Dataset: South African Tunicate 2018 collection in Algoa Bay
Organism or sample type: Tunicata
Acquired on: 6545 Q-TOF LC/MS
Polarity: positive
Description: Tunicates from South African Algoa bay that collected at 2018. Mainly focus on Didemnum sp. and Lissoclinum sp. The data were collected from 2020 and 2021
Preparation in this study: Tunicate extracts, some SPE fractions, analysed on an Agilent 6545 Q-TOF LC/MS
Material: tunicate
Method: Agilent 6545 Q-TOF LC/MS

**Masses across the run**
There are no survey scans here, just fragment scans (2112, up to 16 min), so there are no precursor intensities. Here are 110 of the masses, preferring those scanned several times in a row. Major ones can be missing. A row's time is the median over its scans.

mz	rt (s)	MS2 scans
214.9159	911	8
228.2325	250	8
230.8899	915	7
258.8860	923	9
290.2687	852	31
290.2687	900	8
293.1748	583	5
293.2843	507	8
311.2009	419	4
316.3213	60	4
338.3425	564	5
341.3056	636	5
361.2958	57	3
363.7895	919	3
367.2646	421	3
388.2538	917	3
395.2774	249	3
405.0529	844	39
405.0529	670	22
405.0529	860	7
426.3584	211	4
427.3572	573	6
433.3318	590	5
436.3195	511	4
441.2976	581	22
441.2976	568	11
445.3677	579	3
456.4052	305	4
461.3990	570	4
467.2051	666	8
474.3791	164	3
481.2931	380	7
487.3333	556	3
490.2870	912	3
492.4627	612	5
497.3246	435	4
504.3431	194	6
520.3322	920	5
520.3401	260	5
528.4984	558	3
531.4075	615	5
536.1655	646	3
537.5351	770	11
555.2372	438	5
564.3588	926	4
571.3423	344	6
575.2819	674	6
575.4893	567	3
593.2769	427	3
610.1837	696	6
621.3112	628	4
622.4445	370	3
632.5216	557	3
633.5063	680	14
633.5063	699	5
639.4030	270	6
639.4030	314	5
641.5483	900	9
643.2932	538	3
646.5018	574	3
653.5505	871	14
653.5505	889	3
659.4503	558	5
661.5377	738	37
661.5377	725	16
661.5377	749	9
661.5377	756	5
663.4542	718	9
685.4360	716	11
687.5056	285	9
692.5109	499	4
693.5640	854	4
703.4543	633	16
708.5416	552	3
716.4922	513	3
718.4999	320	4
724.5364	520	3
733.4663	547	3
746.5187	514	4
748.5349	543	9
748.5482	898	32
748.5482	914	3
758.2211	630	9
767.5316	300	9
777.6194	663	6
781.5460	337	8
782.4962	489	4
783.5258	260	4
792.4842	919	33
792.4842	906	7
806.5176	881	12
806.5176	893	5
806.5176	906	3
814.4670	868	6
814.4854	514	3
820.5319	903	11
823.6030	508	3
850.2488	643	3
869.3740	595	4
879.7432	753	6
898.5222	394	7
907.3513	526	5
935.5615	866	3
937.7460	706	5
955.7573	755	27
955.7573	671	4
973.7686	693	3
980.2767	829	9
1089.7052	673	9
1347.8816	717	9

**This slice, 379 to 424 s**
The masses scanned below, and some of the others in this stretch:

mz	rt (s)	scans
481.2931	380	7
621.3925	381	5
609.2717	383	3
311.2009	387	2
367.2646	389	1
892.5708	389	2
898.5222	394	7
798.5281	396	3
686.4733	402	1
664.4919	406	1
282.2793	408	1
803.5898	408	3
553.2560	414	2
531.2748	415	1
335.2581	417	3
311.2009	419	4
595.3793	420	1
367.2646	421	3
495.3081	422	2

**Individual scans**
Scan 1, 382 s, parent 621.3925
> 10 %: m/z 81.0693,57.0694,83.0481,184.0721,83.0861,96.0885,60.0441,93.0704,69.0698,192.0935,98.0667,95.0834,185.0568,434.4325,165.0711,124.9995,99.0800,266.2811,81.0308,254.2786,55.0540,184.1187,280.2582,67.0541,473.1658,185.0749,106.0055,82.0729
Fragments with one fitting formula: 93.0704 C7H9+, 83.0861 C6H11+, 81.0693 C6H9+, 69.0698 C5H9+, 67.0541 C5H7+, 60.0441 C2H6NO+, 57.0694 C4H9+, 55.0540 C4H7+. Formula: undetermined. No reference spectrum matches.

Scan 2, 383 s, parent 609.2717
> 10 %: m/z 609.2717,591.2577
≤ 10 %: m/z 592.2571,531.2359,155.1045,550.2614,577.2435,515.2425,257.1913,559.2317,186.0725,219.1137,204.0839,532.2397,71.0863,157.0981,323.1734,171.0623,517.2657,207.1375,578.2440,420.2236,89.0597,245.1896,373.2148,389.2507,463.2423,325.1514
Best ion formula, uncertain: C35H37N4O6+. Confidence 0.82. Class: Tetrapyrroles and derivatives.
Fragment ions:
71.0863 C5H11+
186.0725 C3H12N3O6+
207.1375 C13H19O2+
219.1137 C12H15N2O2+
245.1896 C17H25O+
257.1913 C18H25O+
323.1734 C20H23N2O2+
325.1514 C14H21N4O5+
373.2148 C26H29O2+
559.2317 C34H31N4O4+
577.2435 C34H33N4O5+
591.2577 C35H35N4O5+
609.2717 C35H37N4O6+ precursor

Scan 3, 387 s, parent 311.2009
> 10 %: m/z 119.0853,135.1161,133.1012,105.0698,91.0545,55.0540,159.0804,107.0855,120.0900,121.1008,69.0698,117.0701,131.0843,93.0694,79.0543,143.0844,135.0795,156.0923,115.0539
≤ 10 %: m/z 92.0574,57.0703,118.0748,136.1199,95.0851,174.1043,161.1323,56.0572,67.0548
Likely formula C21H26O2 ([M+H]+, ion C21H27O2+). Confidence 0.81.
Fragment ions:
55.0540 C4H7+
57.0703 C4H9+
67.0548 C5H7+
69.0698 C5H9+
79.0543 C6H7+
91.0545 C7H7+
93.0694 C7H9+
95.0851 C7H11+
105.0698 C8H9+
107.0855 C8H11+
115.0539 C9H7+
117.0701 C9H9+
119.0853 C9H11+
121.1008 C9H13+
133.1012 C10H13+
135.0795 C9H11O+
135.1161 C10H15+
156.0923 C12H12+•
159.0804 C11H11O+
161.1323 C12H17+

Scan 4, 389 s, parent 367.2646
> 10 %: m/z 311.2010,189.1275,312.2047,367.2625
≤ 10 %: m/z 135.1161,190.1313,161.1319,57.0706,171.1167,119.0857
The ion is C25H35O2+. Confidence 0.92.
Fragment ions:
135.1161 C10H15+
161.1319 C12H17+
189.1275 C13H17O+
311.2010 C21H27O2+
367.2625 C25H35O2+ precursor

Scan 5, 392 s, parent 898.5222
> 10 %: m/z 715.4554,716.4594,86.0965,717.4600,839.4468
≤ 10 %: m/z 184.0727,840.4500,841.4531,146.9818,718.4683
Likely formula C48H78NO11P ([M+Na]+, ion C48H78NNaO11P+). Confidence 0.87. Class: Glycerophospholipids.
Fragment ions:
86.0965 C5H12N+
839.4468 C45H69NaO11P+

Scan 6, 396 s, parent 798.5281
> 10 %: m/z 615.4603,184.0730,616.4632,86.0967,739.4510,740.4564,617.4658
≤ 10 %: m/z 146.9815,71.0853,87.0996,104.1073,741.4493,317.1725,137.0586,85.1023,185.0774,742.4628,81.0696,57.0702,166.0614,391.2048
Best ion formula, uncertain: C41H78NNaO10P+.
Fragment ions:
71.0853 C5H11+
86.0967 C5H12N+
104.1073 C5H14NO+
146.9815 C2H5NaO4P+
739.4510 C38H69NaO10P+
740.4564 C38H70NaO10P+•

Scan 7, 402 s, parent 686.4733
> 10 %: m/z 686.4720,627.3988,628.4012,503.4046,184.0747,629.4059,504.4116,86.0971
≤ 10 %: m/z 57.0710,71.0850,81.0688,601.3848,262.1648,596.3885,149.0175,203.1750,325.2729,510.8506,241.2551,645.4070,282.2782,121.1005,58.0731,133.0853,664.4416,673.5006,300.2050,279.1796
Probably PC 27:0, C35H70NO8P, as [M+Na]+. Confidence 0.75.
Fragment ions:
71.0850 C5H11+
86.0971 C5H12N+
184.0747 C12H10NO+
262.1648 C12H24NO5+
503.4046 C30H56NaO4+
601.3848 C30H59NaO8P+
627.3988 C32H61NaO8P+
686.4720 C35H70NNaO8P+ precursor

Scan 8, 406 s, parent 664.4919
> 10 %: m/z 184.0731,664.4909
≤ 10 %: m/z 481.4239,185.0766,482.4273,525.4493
Comes out with scan 7, and the two masses fit one molecule, C35H70NO8P, as [M+Na]+ there and [M+H]+ here. [M+H]+ of PC 27:0, C35H70NO8P (rule-based lipid annotation).
Fragment ions:
184.0731 C5H15NO4P+
481.4239 C30H57O4+
664.4909 C35H71NO8P+ precursor

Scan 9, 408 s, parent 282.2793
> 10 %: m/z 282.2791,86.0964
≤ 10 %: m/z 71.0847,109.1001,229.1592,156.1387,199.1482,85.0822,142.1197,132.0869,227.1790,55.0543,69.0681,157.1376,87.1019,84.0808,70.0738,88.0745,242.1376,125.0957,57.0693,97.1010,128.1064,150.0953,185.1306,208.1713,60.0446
Tentatively the lipid FA 13:0 amide of piperidine (C18H35NO, [M+H]+). Confidence 0.58.
Fragment ions:
55.0543 C4H7+
57.0693 C4H9+
60.0446 C2H6NO+
71.0847 C5H11+
84.0808 C5H10N+
86.0964 C5H12N+
97.1010 C7H13+
125.0957 C8H13O+
128.1064 C7H14NO+
156.1387 C9H18NO+
282.2791 C18H36NO+ precursor

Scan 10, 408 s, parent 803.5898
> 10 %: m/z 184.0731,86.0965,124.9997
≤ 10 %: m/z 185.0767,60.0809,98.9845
Fragments with one fitting formula: 86.0965 C5H12N+, 60.0809 C3H10N+. Formula: undetermined. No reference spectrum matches.

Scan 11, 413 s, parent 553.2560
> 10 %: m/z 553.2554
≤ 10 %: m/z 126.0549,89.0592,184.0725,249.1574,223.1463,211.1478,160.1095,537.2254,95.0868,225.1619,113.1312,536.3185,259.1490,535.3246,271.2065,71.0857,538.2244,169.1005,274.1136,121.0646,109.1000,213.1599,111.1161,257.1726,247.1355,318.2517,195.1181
Fragments with one fitting formula: 169.1005 C13H13+, 111.1161 C8H15+, 89.0592 C4H9O2+, 71.0857 C5H11+. Possible markers: 89.0592 (polyethylene glycol unit). Formula: undetermined. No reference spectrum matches.

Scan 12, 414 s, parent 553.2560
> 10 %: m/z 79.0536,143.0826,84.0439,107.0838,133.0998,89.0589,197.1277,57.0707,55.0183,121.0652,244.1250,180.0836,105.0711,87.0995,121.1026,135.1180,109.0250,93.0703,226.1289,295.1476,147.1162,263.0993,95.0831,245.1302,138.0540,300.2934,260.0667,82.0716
Fragments with one fitting formula: 147.1162 C11H15+, 121.0652 C8H9O+, 93.0703 C7H9+, 89.0589 C4H9O2+, 84.0439 C4H6NO+, 79.0536 C6H7+, 57.0707 C4H9+, 55.0183 C3H3O+. Possible markers: 89.0589 (polyethylene glycol unit), 84.0439 (glutamate or glutamine fragment). Formula: undetermined. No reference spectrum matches.

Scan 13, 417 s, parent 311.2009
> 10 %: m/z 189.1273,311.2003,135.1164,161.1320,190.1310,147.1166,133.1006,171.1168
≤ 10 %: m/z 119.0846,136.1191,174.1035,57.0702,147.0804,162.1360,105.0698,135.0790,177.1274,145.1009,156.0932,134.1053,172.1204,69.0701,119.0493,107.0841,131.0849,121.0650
Likely formula C21H26O2 ([M+H]+, ion C21H27O2+). Confidence 0.95.
Fragment ions:
57.0702 C4H9+
105.0698 C8H9+
119.0846 C9H11+
133.1006 C10H13+
135.1164 C10H15+
147.0804 C10H11O+
147.1166 C11H15+
161.1320 C12H17+
171.1168 C13H15+
189.1273 C13H17O+
311.2003 C21H27O2+ precursor

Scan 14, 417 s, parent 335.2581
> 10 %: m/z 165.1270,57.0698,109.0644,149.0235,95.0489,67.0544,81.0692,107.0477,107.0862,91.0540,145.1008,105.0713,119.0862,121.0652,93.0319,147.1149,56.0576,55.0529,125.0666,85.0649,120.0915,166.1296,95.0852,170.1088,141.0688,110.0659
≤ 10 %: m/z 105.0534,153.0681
Likely formula C21H34O3 ([M+H]+, ion C21H35O3+). Confidence 0.84.
Fragment ions:
57.0698 C4H9+
67.0544 C5H7+
81.0692 C6H9+
85.0649 C5H9O+
91.0540 C7H7+
95.0489 C6H7O+
95.0852 C7H11+
107.0862 C8H11+
109.0644 C7H9O+
119.0862 C9H11+
121.0652 C8H9O+
141.0688 C11H9+
145.1008 C11H13+
165.1270 C11H17O+
170.1088 C13H14+•

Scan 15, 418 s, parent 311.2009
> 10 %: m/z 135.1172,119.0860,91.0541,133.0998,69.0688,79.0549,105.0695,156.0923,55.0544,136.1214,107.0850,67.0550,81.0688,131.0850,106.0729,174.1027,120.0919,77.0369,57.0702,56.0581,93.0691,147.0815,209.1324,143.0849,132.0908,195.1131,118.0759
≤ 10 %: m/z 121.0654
Likely formula C21H26O2 ([M+H]+, ion C21H27O2+). Confidence 0.81.
Fragment ions:
55.0544 C4H7+
57.0702 C4H9+
67.0550 C5H7+
79.0549 C6H7+
91.0541 C7H7+
93.0691 C7H9+
105.0695 C8H9+
107.0850 C8H11+
119.0860 C9H11+
121.0654 C8H9O+
131.0850 C10H11+
135.1172 C10H15+
143.0849 C11H11+
156.0923 C12H12+•
209.1324 C16H17+

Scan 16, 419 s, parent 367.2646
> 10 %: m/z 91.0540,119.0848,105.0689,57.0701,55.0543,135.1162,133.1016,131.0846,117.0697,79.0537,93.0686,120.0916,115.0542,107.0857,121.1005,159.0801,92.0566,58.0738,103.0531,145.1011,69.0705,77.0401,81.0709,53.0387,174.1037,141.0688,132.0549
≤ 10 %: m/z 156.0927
Best ion formula, uncertain: C25H35O2+. A better scan would help confirm this. Confidence 0.77.
Fragment ions:
53.0387 C4H5+
55.0543 C4H7+
57.0701 C4H9+
69.0705 C5H9+
79.0537 C6H7+
91.0540 C7H7+
105.0689 C8H9+
107.0857 C8H11+
115.0542 C9H7+
117.0697 C9H9+
119.0848 C9H11+
121.1005 C9H13+
131.0846 C10H11+
133.1016 C10H13+
135.1162 C10H15+
145.1011 C11H13+
159.0801 C11H11O+
174.1037 C12H14O+•

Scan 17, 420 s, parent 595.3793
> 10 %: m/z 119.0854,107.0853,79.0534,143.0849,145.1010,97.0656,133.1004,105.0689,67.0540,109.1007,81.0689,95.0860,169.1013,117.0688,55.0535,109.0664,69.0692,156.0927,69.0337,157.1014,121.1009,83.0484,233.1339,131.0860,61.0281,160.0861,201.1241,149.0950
Fragments with one fitting formula: 169.1013 C13H13+, 160.0861 C9H10N3+, 157.1014 C12H13+, 145.1010 C11H13+, 143.0849 C11H11+, 133.1004 C10H13+, 131.0860 C10H11+, 121.1009 C9H13+, 119.0854 C9H11+, 109.1007 C8H13+, 107.0853 C8H11+, 97.0656 C6H9O+, 95.0860 C7H11+, 81.0689 C6H9+, 79.0534 C6H7+, 69.0692 C5H9+, 69.0337 C4H5O+, 67.0540 C5H7+, 61.0281 C2H5O2+, 55.0535 C4H7+. Formula: undetermined. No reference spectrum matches.

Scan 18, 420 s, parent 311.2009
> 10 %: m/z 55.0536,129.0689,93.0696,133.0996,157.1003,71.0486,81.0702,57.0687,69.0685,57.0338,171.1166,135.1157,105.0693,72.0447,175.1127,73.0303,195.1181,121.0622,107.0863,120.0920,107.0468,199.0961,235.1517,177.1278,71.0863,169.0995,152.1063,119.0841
Best ion formula, uncertain: C21H27O2+. Confidence 0.87.
Fragment ions:
55.0536 C4H7+
57.0338 C3H5O+
71.0486 C4H7O+
71.0863 C5H11+
81.0702 C6H9+
93.0696 C7H9+
105.0693 C8H9+
107.0863 C8H11+
129.0689 C10H9+
157.1003 C12H13+
171.1166 C13H15+
177.1278 C12H17O+

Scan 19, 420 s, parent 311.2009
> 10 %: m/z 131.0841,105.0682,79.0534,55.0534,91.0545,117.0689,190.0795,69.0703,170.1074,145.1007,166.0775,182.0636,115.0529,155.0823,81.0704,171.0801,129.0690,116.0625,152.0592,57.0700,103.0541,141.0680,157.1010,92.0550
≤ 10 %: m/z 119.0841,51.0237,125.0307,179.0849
Likely formula C21H26O2 ([M+H]+, ion C21H27O2+). Confidence 0.73.
Fragment ions:
51.0237 C4H3+
55.0534 C4H7+
57.0700 C4H9+
69.0703 C5H9+
79.0534 C6H7+
81.0704 C6H9+
91.0545 C7H7+
103.0541 C8H7+
116.0625 C9H8+•
117.0689 C9H9+
129.0690 C10H9+
145.1007 C11H13+
157.1010 C12H13+
166.0775 C13H10+•
171.0801 C12H11O+
179.0849 C14H11+
Ranked candidates for C21H26O2 [M+H]+:
Gestodene, C#CC1(O)C=CC2C3CCC4=CC(=O)CCC4C3CCC21CC, p=0.34
C#CC1=CCC2C3CCC4=CC(=O)CCC4(CO)C3CCC12C, p=0.04
C#CC1(O)C2CC2C2C3CCC4=CC(=O)CCC4C3CCC21C, p=0.03
not listed, p=0.59

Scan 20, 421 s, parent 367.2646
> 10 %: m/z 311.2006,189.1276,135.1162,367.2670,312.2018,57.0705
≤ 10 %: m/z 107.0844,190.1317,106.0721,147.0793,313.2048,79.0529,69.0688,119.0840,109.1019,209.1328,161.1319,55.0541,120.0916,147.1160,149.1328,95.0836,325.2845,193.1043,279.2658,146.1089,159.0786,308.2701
Best ion formula, uncertain: C25H35O2+. Confidence 0.79.
Fragment ions:
57.0705 C4H9+
135.1162 C10H15+
189.1276 C13H17O+
311.2006 C21H27O2+
367.2670 C25H35O2+ precursor

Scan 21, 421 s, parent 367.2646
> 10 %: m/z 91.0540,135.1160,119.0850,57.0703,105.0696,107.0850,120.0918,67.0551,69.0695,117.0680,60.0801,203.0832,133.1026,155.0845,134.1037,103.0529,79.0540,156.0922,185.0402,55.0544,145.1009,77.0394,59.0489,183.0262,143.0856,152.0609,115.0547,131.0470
Best ion formula, uncertain: C25H35O2+. A better scan would help confirm this. Confidence 0.78.
Fragment ions:
55.0544 C4H7+
57.0703 C4H9+
59.0489 C3H7O+
67.0551 C5H7+
69.0695 C5H9+
77.0394 C6H5+
79.0540 C6H7+
91.0540 C7H7+
105.0696 C8H9+
107.0850 C8H11+
115.0547 C9H7+
119.0850 C9H11+
135.1160 C10H15+
143.0856 C11H11+
145.1009 C11H13+
155.0845 C12H11+

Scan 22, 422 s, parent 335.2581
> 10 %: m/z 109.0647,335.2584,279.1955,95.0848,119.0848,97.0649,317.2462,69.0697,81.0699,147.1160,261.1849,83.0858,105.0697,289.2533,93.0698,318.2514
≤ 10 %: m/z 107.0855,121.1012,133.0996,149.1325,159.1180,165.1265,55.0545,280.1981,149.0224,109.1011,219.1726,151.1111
The ion is C21H35O3+. Confidence 1.00.
Fragment ions:
55.0545 C4H7+
69.0697 C5H9+
81.0699 C6H9+
83.0858 C6H11+
93.0698 C7H9+
95.0848 C7H11+
97.0649 C6H9O+
105.0697 C8H9+
107.0855 C8H11+
109.0647 C7H9O+
109.1011 C8H13+
119.0848 C9H11+
121.1012 C9H13+
147.1160 C11H15+
149.1325 C11H17+
151.1111 C10H15O+
165.1265 C11H17O+
261.1849 C17H25O2+
279.1955 C17H27O3+
289.2533 C20H33O+
317.2462 C21H33O2+
335.2584 C21H35O3+ precursor

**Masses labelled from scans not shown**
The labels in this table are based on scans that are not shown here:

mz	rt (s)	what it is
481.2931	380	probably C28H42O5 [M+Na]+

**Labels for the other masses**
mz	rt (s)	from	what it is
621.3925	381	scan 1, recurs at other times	unknown (perhaps background, or a peak's tail)
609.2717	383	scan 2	tentatively C35H37N4O6+
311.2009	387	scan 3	probably C21H26O2 [M+H]+
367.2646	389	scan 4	C25H35O2+
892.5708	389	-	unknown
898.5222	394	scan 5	probably C48H78NO11P [M+Na]+
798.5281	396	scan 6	tentatively C41H78NNaO10P+
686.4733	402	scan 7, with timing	probably [M+Na]+ of the molecule that gives 664.4919 (PC 27:0)
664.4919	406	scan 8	PC 27:0, C35H70NO8P [M+H]+
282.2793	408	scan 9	tentatively FA 13:0 amide of piperidine, C18H35NO [M+H]+
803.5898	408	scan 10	unknown
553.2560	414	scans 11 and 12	unknown
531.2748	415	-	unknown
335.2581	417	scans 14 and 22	probably C21H34O3 [M+H]+
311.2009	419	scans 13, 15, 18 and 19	probably C21H26O2 [M+H]+
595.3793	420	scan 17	unknown
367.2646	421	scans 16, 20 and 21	tentatively C25H35O2+
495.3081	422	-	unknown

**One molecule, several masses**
- At 406 s, 2 masses probably come from one molecule, PC 27:0 (C35H70NO8P): 664.4919 [M+H]+ and 686.4733 [M+Na]+.